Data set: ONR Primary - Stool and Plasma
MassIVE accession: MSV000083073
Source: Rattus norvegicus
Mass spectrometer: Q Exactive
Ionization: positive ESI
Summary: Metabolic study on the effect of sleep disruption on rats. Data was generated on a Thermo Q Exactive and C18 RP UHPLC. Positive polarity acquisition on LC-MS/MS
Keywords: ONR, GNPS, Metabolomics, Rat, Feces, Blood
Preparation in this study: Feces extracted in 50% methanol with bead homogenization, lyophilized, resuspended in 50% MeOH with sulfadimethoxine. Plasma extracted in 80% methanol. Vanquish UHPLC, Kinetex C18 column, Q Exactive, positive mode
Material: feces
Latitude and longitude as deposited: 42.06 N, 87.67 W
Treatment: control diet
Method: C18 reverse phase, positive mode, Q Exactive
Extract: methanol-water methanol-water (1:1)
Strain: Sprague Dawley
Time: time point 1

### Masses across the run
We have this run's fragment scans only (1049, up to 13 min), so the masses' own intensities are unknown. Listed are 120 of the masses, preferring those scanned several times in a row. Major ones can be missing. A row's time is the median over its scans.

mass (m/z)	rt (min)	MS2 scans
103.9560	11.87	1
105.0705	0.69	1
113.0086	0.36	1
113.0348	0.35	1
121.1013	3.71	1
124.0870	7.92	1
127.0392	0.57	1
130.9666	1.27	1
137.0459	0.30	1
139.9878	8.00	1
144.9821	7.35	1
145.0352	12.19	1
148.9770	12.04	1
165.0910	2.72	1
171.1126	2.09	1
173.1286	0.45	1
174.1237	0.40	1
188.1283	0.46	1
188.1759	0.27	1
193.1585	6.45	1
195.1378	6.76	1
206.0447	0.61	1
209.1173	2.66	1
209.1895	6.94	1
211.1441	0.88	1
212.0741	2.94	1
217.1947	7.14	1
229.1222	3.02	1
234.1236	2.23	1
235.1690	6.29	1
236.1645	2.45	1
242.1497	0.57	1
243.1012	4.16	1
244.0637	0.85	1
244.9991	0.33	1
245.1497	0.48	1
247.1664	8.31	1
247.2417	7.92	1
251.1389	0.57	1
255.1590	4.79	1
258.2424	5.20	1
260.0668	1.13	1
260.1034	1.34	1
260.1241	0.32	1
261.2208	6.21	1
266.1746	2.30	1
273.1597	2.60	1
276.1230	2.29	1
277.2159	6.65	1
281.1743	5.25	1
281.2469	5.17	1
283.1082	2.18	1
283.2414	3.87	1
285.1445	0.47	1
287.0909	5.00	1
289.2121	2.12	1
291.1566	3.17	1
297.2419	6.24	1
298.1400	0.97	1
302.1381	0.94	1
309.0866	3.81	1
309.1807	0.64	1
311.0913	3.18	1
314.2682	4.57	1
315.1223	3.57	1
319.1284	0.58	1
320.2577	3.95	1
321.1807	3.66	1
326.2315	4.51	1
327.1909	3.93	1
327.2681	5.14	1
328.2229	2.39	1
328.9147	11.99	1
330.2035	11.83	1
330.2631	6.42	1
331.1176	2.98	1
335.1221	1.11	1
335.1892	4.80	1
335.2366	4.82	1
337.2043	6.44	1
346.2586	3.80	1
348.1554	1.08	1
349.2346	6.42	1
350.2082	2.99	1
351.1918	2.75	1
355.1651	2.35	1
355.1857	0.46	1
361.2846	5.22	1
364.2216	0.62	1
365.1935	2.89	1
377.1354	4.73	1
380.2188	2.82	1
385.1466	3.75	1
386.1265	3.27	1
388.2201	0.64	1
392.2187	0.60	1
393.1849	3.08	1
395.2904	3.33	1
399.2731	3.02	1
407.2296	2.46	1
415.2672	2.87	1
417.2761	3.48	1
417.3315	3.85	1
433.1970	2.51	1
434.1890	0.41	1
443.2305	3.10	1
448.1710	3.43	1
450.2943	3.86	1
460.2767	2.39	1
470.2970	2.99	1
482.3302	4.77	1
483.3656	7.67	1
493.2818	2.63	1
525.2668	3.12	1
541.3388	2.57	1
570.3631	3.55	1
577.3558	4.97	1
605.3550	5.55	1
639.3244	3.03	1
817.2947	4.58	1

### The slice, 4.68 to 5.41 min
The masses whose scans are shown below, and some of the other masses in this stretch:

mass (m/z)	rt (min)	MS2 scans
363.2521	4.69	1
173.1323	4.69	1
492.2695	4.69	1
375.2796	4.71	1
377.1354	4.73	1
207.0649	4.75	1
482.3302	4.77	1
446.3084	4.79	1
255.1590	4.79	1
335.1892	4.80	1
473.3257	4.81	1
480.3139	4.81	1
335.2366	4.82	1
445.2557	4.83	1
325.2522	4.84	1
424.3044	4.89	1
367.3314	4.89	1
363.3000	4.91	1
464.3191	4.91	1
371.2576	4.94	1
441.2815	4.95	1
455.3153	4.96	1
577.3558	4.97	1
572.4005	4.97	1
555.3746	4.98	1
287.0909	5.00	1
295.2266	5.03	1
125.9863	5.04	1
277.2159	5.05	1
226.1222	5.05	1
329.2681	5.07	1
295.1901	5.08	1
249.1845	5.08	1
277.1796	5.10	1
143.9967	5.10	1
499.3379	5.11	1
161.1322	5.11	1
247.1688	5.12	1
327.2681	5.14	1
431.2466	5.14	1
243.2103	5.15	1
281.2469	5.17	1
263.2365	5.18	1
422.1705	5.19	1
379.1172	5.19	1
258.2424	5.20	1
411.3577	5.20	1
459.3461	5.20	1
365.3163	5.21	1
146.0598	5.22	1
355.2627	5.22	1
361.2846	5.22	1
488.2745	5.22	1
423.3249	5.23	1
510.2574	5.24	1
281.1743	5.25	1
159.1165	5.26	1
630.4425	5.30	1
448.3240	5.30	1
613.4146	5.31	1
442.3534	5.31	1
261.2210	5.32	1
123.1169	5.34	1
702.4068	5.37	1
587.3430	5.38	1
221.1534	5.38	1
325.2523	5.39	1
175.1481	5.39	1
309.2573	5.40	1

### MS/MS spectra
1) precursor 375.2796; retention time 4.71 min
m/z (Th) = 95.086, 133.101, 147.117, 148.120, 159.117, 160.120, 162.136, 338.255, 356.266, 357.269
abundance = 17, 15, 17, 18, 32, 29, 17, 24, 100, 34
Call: Small ions: 159.117 C12H15+, 147.117 C11H15+, 133.101 C10H13+, 95.086 C7H11+.

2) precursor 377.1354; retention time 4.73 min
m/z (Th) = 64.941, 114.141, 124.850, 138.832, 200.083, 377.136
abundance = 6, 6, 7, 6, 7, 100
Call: Tentative composition C21H22NaO5+.

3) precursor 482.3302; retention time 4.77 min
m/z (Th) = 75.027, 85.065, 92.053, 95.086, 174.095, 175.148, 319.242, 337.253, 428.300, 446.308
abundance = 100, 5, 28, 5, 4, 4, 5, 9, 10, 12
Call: Peaks explained: 92.053 C3H10NS+, 75.027 C3H7S+. Tentatively CSCCNC(=O)CCC(C)C1CCC2C3C(O)C(O)C4CC(O)CCC4(C)C3CCC12C (C27H47NO4S, [M+H]+). Confidence 0.57. Class: Steroids and steroid derivatives.
Structure candidates for C27H47NO4S [M+H]+, most likely first: 57% CSCCNC(=O)CCC(C)C1CCC2C3C(O)C(O)C4CC(O)CCC4(C)C3CCC12C | 17% CSCCNC(=O)CCC(C)C1CCC2C3C(O)CC4CC(O)CCC4(C)C3CC(O)C12C | 26% something else

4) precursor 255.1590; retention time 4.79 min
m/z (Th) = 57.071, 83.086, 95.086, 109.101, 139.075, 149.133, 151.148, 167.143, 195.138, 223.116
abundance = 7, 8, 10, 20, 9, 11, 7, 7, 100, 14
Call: C14H23O4+; most likely C14H22O4 as [M+H]+. No structure assigned. Confidence 0.86.

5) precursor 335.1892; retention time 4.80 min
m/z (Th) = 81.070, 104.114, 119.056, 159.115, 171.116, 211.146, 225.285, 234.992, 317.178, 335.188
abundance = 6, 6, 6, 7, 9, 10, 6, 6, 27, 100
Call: Tentative composition C19H28ClN2O+. This scan alone may not settle the call.

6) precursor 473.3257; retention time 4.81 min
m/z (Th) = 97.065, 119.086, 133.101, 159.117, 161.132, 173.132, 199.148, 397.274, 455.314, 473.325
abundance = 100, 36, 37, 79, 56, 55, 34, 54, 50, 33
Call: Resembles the [M+H-H2O]+ spectrum of Asiatic Acid (CC1CCC2(C(=O)O)CCC3(C)C(=CCC4C5(C)CC(O)C(O)C(C)(CO)C5CCC43C)C2C1C, m/z 471.3469); the precursor differs by +O -CH2. (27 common, 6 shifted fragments) That gives C29H45O5+. The formula is firmer than the structure.

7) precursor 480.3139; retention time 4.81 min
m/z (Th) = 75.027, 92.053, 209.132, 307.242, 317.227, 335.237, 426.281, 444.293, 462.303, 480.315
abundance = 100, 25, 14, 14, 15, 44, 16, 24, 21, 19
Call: Tentatively CSCCNC(=O)CCC(C)C1CCC2C3C(=O)CC4CC(O)CCC4(C)C3CC(O)C12C or a related isomer (C27H45NO4S, [M+H]+). Confidence 0.52. Class: Steroids and steroid derivatives.
Structure candidates for C27H45NO4S [M+H]+, most likely first: 32% CSCCNC(=O)CCC(C)C1CCC2C3C(=O)CC4CC(O)CCC4(C)C3CC(O)C12C | 68% something else

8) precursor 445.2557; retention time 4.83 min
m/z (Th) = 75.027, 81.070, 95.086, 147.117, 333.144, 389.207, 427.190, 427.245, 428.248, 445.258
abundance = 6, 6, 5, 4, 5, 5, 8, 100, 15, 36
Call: C24H38NaO6+; most likely C24H38O6 as [M+Na]+. No structure assigned. Confidence 0.91. Class: Steroids and steroid derivatives. This scan alone may not settle the call.

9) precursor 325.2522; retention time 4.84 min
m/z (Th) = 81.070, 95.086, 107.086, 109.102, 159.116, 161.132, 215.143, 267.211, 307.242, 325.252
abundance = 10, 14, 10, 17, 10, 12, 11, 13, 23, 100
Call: Tentative composition C23H33O+. Confidence 0.81.

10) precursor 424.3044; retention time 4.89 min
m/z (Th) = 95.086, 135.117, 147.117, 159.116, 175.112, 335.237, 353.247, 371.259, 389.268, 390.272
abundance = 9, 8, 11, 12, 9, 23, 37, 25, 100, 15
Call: Likely CC(CCC(=O)O)C1CCC2C3C(=O)C(O)C4CC(O)CCC4(C)C3CCC12C or a close isomer (C24H38O5, [M+NH4]+). Confidence 0.74. Class: Steroids and steroid derivatives.
Structure candidates for C24H38O5 [M+NH4]+, most likely first: 14% CC(CCC(=O)O)C1CCC2C3C(=O)C(O)C4CC(O)CCC4(C)C3CCC12C | 86% something else

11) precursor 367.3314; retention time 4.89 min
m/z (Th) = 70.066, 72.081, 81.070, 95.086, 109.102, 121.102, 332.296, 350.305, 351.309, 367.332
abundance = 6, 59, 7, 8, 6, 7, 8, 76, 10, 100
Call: A weak lead: FA 18:2;O amide of putrescine, C22H42N2O2, [M+H]+. Confidence 0.70.

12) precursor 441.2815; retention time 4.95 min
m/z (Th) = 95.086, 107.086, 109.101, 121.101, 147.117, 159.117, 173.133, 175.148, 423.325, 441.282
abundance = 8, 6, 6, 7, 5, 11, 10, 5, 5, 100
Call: Candidate ion formulas, none certain: C22H42NaO7+ 0.13. Small ions: 173.133 C13H17+, 159.117 C12H15+, 121.101 C9H13+, 107.086 C8H11+, 95.086 C7H11+.

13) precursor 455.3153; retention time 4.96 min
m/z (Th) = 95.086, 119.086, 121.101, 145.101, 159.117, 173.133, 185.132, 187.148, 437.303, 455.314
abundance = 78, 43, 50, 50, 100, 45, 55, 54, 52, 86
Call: Level 3: related to the [M+H-H2O]+ ion of Asiatic Acid, CC1CCC2(C(=O)O)CCC3(C)C(=CCC4C5(C)CC(O)C(O)C(C)(CO)C5CCC43C)C2C1C, with -CH4 (-16.0313 Da). 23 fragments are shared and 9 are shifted. That gives C29H43O4+. The scaffold is a hypothesis.

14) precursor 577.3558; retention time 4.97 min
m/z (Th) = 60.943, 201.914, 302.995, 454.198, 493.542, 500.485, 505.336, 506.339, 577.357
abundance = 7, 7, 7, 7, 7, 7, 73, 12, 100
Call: C27H54NaO11+; most likely C27H54O11 as [M+Na]+. No structure assigned. Another ion of the same compound would help confirm this. Confidence 0.92.

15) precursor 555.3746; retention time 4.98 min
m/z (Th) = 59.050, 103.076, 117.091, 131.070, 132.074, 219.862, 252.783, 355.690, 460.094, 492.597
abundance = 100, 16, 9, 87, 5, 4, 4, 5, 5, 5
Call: Comes out with scan 14, and together they fit one molecule, C27H54O11, as [M+Na]+ there and [M+H]+ here. The ion is then C27H55O11+.
Structure candidates for C27H54O11 [M+H]+, most likely first: 15% CC(O)COC(C)COC(C)COC(C)COC(C)COC(C)COC(C)COC(C)COCCC(=O)O | 15% CC(O)COC(C)COC(C)COC(C)C(=O)OC(C)COC(C)COC(C)COC(C)COC(C)CO | 14% CC(O)COC(C)COC(C)COC(C)COC(C)COC(C)COC(C)COC(C)COC(C)C(=O)O (in silico) | 56% something else

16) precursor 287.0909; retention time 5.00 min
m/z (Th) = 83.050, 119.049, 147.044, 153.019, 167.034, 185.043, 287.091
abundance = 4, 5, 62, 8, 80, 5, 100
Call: Likely Sakuranetin, COc1cc(O)c2c(c1)OC(c1ccc(O)cc1)CC2=O (C16H14O5, [M+H]+). Confidence 0.73. Class: Flavonoids.
Structure candidates for C16H14O5 [M+H]+, most likely first: 73% Sakuranetin, COc1cc(O)c2c(c1)OC(c1ccc(O)cc1)CC2=O | 27% something else

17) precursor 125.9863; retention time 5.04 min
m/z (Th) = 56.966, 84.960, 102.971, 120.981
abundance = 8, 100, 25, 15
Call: Likely calcium adduct ion: CaC3H4NO2+. Confidence 0.65.

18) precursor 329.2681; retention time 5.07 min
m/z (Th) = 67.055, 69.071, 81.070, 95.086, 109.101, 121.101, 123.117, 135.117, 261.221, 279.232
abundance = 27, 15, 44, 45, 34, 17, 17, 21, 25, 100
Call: Peaks explained: 279.232 C18H31O2+, 95.086 C7H11+. C19H37O4+; most likely C19H36O4 as [M+H]+. No structure assigned. Confidence 0.86.

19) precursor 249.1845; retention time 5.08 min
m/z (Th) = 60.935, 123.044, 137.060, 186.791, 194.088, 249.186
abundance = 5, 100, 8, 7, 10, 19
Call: C16H25O2+; most likely C16H24O2 as [M+H]+. No structure assigned. Confidence 0.77.
Structure candidates for C16H24O2 [M+H]+, most likely first: 38% Nonyl benzoate, CCCCCCCCCOC(=O)c1ccccc1 | 13% 4-dec-9-enylbenzene-1,2-diol, C=CCCCCCCCCc1ccc(O)c(O)c1 | 6% 4-[(E)-dec-1-enyl]benzene-1,2-diol, CCCCCCCCC=Cc1ccc(O)c(O)c1 | 5% 7-methyloctyl benzoate, CC(C)CCCCCCOC(=O)c1ccccc1 | 38% something else

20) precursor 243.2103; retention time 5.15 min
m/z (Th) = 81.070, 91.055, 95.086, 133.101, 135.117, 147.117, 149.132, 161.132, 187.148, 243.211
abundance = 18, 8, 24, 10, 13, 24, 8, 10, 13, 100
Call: The ion is C18H27+. This scan alone may not settle the call. Confidence 0.93.
Structure candidates, most likely first: 28% CC12CCC3C4CCC(O)CC4CCC3C1CCC2O as [M+H-2H2O]+ | 19% CC12CC=C3C4=C(CCCC4)CCC3C1CCC2 as [M+H]+ | 53% something else

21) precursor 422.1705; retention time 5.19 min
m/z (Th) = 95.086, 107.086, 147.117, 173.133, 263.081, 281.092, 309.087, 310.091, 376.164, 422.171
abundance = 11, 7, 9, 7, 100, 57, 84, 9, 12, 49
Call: C23H24N3O5+; most likely C23H23N3O5 as [M+H]+. No structure assigned. Confidence 0.78.

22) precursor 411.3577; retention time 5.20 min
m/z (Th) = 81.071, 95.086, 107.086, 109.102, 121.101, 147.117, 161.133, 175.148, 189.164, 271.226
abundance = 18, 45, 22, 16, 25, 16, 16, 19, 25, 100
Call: Small ions: 161.133 C12H17+, 121.101 C9H13+, 109.102 C8H13+, 107.086 C8H11+, 95.086 C7H11+.

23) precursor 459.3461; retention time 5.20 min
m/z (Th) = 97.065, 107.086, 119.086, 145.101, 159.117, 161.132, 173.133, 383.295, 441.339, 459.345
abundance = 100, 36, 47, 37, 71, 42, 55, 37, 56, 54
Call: Small ions: 173.133 C13H17+, 161.132 C12H17+, 159.117 C12H15+, 119.086 C9H11+, 97.065 C6H9O+.

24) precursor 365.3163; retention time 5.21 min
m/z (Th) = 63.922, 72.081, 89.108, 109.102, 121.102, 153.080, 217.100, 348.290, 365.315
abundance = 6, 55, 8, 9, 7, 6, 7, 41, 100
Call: Assigned product ions: 348.290 C22H38NO2+, 121.102 C9H13+, 109.102 C8H13+, 89.108 C4H13N2+, 72.081 C4H10N+. A weak lead: FA 18:3;O amide of putrescine, C22H40N2O2, [M+H]+. Confidence 0.55.

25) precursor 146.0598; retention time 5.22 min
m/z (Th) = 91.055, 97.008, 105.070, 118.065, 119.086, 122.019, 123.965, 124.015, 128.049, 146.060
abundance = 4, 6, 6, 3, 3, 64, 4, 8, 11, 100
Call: The ion is C9H8NO+.

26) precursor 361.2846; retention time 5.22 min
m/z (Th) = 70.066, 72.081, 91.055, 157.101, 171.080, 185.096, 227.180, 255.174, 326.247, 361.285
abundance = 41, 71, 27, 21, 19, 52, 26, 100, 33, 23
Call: Candidate ion formulas, none certain: C22H37N2O2+ 0.93. If right, neutral C22H36N2O2, [M+H]+. Small ions: 157.101 C12H13+, 91.055 C7H7+, 72.081 C4H10N+, 70.066 C4H8N+.

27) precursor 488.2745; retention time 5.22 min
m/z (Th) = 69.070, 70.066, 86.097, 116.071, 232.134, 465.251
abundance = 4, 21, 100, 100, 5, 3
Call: C26H38N3O6+; most likely C26H37N3O6 as [M+H]+. No structure assigned. Confidence 0.81. Class: Carboxylic acids and derivatives.
Structure candidates for C26H37N3O6 [M+H]+, most likely first: 9% CCC(C)C(NC(=O)C(=O)Cc1ccccc1)C(=O)NC(C(=O)N1CCCC1C(=O)O)C(C)CC (in silico) | 3% CCC(C)C(NC(=O)C(CC(C)C)NC(=O)C(=O)Cc1ccccc1)C(=O)N1CCCC1C(=O)O (in silico) | 88% something else

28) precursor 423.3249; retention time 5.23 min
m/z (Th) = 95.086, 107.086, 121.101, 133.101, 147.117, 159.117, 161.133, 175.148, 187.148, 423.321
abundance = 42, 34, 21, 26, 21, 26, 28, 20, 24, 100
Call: Small ions: 161.133 C12H17+, 159.117 C12H15+, 133.101 C10H13+, 107.086 C8H11+, 95.086 C7H11+.

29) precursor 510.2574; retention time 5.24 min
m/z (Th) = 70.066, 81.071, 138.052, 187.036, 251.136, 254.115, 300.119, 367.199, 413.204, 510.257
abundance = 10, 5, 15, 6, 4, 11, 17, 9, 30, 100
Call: Comes out with scan 27, and together they fit one molecule, C26H37N3O6, as [M+H]+ there and [M+Na]+ here. So this ion is probably C26H37N3NaO6+.

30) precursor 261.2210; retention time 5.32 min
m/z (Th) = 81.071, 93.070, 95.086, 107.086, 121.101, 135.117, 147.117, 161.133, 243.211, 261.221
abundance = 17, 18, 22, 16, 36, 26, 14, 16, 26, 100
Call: A weak lead: FA 18:3, C18H30O2, [M+H-H2O]+. Confidence 0.54.

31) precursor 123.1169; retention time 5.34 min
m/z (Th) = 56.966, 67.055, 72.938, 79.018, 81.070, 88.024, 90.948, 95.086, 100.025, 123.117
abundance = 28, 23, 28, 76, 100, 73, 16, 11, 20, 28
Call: The ion is C9H15+. Some main peaks are unassigned, so the spectrum may be mixed.

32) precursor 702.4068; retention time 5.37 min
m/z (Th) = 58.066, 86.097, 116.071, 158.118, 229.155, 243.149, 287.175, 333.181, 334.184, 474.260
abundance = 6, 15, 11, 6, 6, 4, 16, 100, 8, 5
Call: Peaks explained: 333.181 C18H25N2O4+, 287.175 C17H23N2O2+, 229.155 C11H21N2O3+, 158.118 C8H16NO2+, 116.071 C5H10NO2+, 86.097 C5H12N+. C36H56N5O9+; most likely C36H55N5O9 as [M+H]+. No structure assigned. Confidence 0.74. Class: Carboxylic acids and derivatives.

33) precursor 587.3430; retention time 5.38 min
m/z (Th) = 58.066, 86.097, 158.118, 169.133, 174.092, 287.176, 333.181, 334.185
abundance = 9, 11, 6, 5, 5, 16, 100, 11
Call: Candidate ion formulas, none certain: C31H47N4O7+ 0.10. Small ions: 158.118 C8H16NO2+, 86.097 C5H12N+.

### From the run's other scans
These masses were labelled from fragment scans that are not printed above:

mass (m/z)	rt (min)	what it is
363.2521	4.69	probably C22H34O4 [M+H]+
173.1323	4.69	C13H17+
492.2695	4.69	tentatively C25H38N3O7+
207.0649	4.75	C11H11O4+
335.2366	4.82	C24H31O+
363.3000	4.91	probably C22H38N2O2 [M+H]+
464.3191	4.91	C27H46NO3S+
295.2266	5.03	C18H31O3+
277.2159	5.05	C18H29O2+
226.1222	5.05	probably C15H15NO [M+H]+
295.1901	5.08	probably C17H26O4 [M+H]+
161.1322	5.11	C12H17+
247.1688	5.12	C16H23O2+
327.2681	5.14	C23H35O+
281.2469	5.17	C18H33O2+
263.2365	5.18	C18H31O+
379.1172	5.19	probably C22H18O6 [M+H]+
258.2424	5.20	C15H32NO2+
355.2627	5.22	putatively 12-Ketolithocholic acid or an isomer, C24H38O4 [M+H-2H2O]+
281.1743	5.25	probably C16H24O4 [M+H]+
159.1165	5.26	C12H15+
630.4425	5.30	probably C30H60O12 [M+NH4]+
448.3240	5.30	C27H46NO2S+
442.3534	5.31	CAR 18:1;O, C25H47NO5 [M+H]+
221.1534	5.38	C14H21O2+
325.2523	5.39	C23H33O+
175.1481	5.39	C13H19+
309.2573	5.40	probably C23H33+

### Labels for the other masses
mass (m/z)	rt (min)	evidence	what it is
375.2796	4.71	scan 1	no label
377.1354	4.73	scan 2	tentatively C21H22NaO5+
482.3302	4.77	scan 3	tentatively CSCCNC(=O)CCC(C)C1CCC2C3C(O)C(O)C4CC(O)CCC4(C)C3CCC12C, C27H47NO4S [M+H]+
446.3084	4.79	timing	probably [M+H-2H2O]+ of the molecule that gives 482.3302 (C27H47NO4S)
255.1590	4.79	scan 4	probably C14H22O4 [M+H]+
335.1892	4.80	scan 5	tentatively C19H28ClN2O+
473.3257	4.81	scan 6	C29H45O5+
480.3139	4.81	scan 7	tentatively CSCCNC(=O)CCC(C)C1CCC2C3C(=O)CC4CC(O)CCC4(C)C3CC(O)C12C or an isomer, C27H45NO4S [M+H]+
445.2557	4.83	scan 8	probably C24H38O6 [M+Na]+
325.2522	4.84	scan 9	tentatively C23H33O+
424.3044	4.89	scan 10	likely CC(CCC(=O)O)C1CCC2C3C(=O)C(O)C4CC(O)CCC4(C)C3CCC12C or an isomer, C24H38O5 [M+NH4]+
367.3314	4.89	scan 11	tentatively FA 18:2;O amide of putrescine, C22H42N2O2 [M+H]+
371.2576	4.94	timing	probably [M+H-2H2O]+ of the molecule that gives 424.3044 (C24H38O5)
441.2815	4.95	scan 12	no label
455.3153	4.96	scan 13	C29H43O4+
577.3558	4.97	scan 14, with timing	probably [M+Na]+ of the molecule that gives 555.3746 (C27H54O11)
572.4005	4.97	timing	probably [M+NH4]+ of the molecule that gives 555.3746 (C27H54O11)
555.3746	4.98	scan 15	probably C27H54O11 [M+H]+
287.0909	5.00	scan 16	likely Sakuranetin, C16H14O5 [M+H]+
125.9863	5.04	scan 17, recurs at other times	probably a calcium adduct ion (perhaps background, or a peak's tail)
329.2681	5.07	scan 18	probably C19H36O4 [M+H]+
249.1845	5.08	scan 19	probably C16H24O2 [M+H]+
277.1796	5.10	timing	probably [M+H-H2O]+ of the molecule that gives 295.1901 (C17H26O4)
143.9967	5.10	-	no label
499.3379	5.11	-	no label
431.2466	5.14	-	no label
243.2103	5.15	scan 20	probably C18H27+
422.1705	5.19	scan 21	probably C23H23N3O5 [M+H]+
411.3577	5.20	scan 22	no label
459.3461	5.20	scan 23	no label
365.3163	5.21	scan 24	tentatively FA 18:3;O amide of putrescine, C22H40N2O2 [M+H]+
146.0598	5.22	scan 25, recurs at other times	probably C9H8NO+ (perhaps background, or a peak's tail)
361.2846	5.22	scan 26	no label
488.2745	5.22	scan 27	probably C26H37N3O6 [M+H]+
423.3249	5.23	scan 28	no label
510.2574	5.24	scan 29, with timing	probably [M+Na]+ of the molecule that gives 488.2745 (C26H37N3O6)
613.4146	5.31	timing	probably [M+H]+ of the molecule that gives 630.4425 (C30H60O12)
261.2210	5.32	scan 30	tentatively FA 18:3, C18H30O2 [M+H-H2O]+
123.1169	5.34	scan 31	probably C9H15+ (the spectrum may be mixed)
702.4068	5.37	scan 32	probably C36H55N5O9 [M+H]+
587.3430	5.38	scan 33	no label

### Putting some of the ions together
- At 4.77 min, 2 masses probably come from one molecule, tentatively CSCCNC(=O)CCC(C)C1CCC2C3C(O)C(O)C4CC(O)CCC4(C)C3CCC12C (C27H47NO4S): 482.3302 [M+H]+ and 446.3084 [M+H-2H2O]+.
- At 4.89 min, 2 masses probably come from one molecule, likely CC(CCC(=O)O)C1CCC2C3C(=O)C(O)C4CC(O)CCC4(C)C3CCC12C or an isomer (C24H38O5): 424.3044 [M+NH4]+ and 371.2576 [M+H-2H2O]+.
- At 4.98 min, 3 masses probably come from one molecule, C27H54O11: 555.3746 [M+H]+, 577.3558 [M+Na]+ and 572.4005 [M+NH4]+.
- At 5.08 min, 2 masses probably come from one molecule, C17H26O4: 295.1901 [M+H]+ and 277.1796 [M+H-H2O]+.
- At 5.22 min, 2 masses probably come from one molecule, C26H37N3O6: 488.2745 [M+H]+ and 510.2574 [M+Na]+.
- At 5.30 min, 2 masses probably come from one molecule, C30H60O12: 630.4425 [M+NH4]+ and 613.4146 [M+H]+.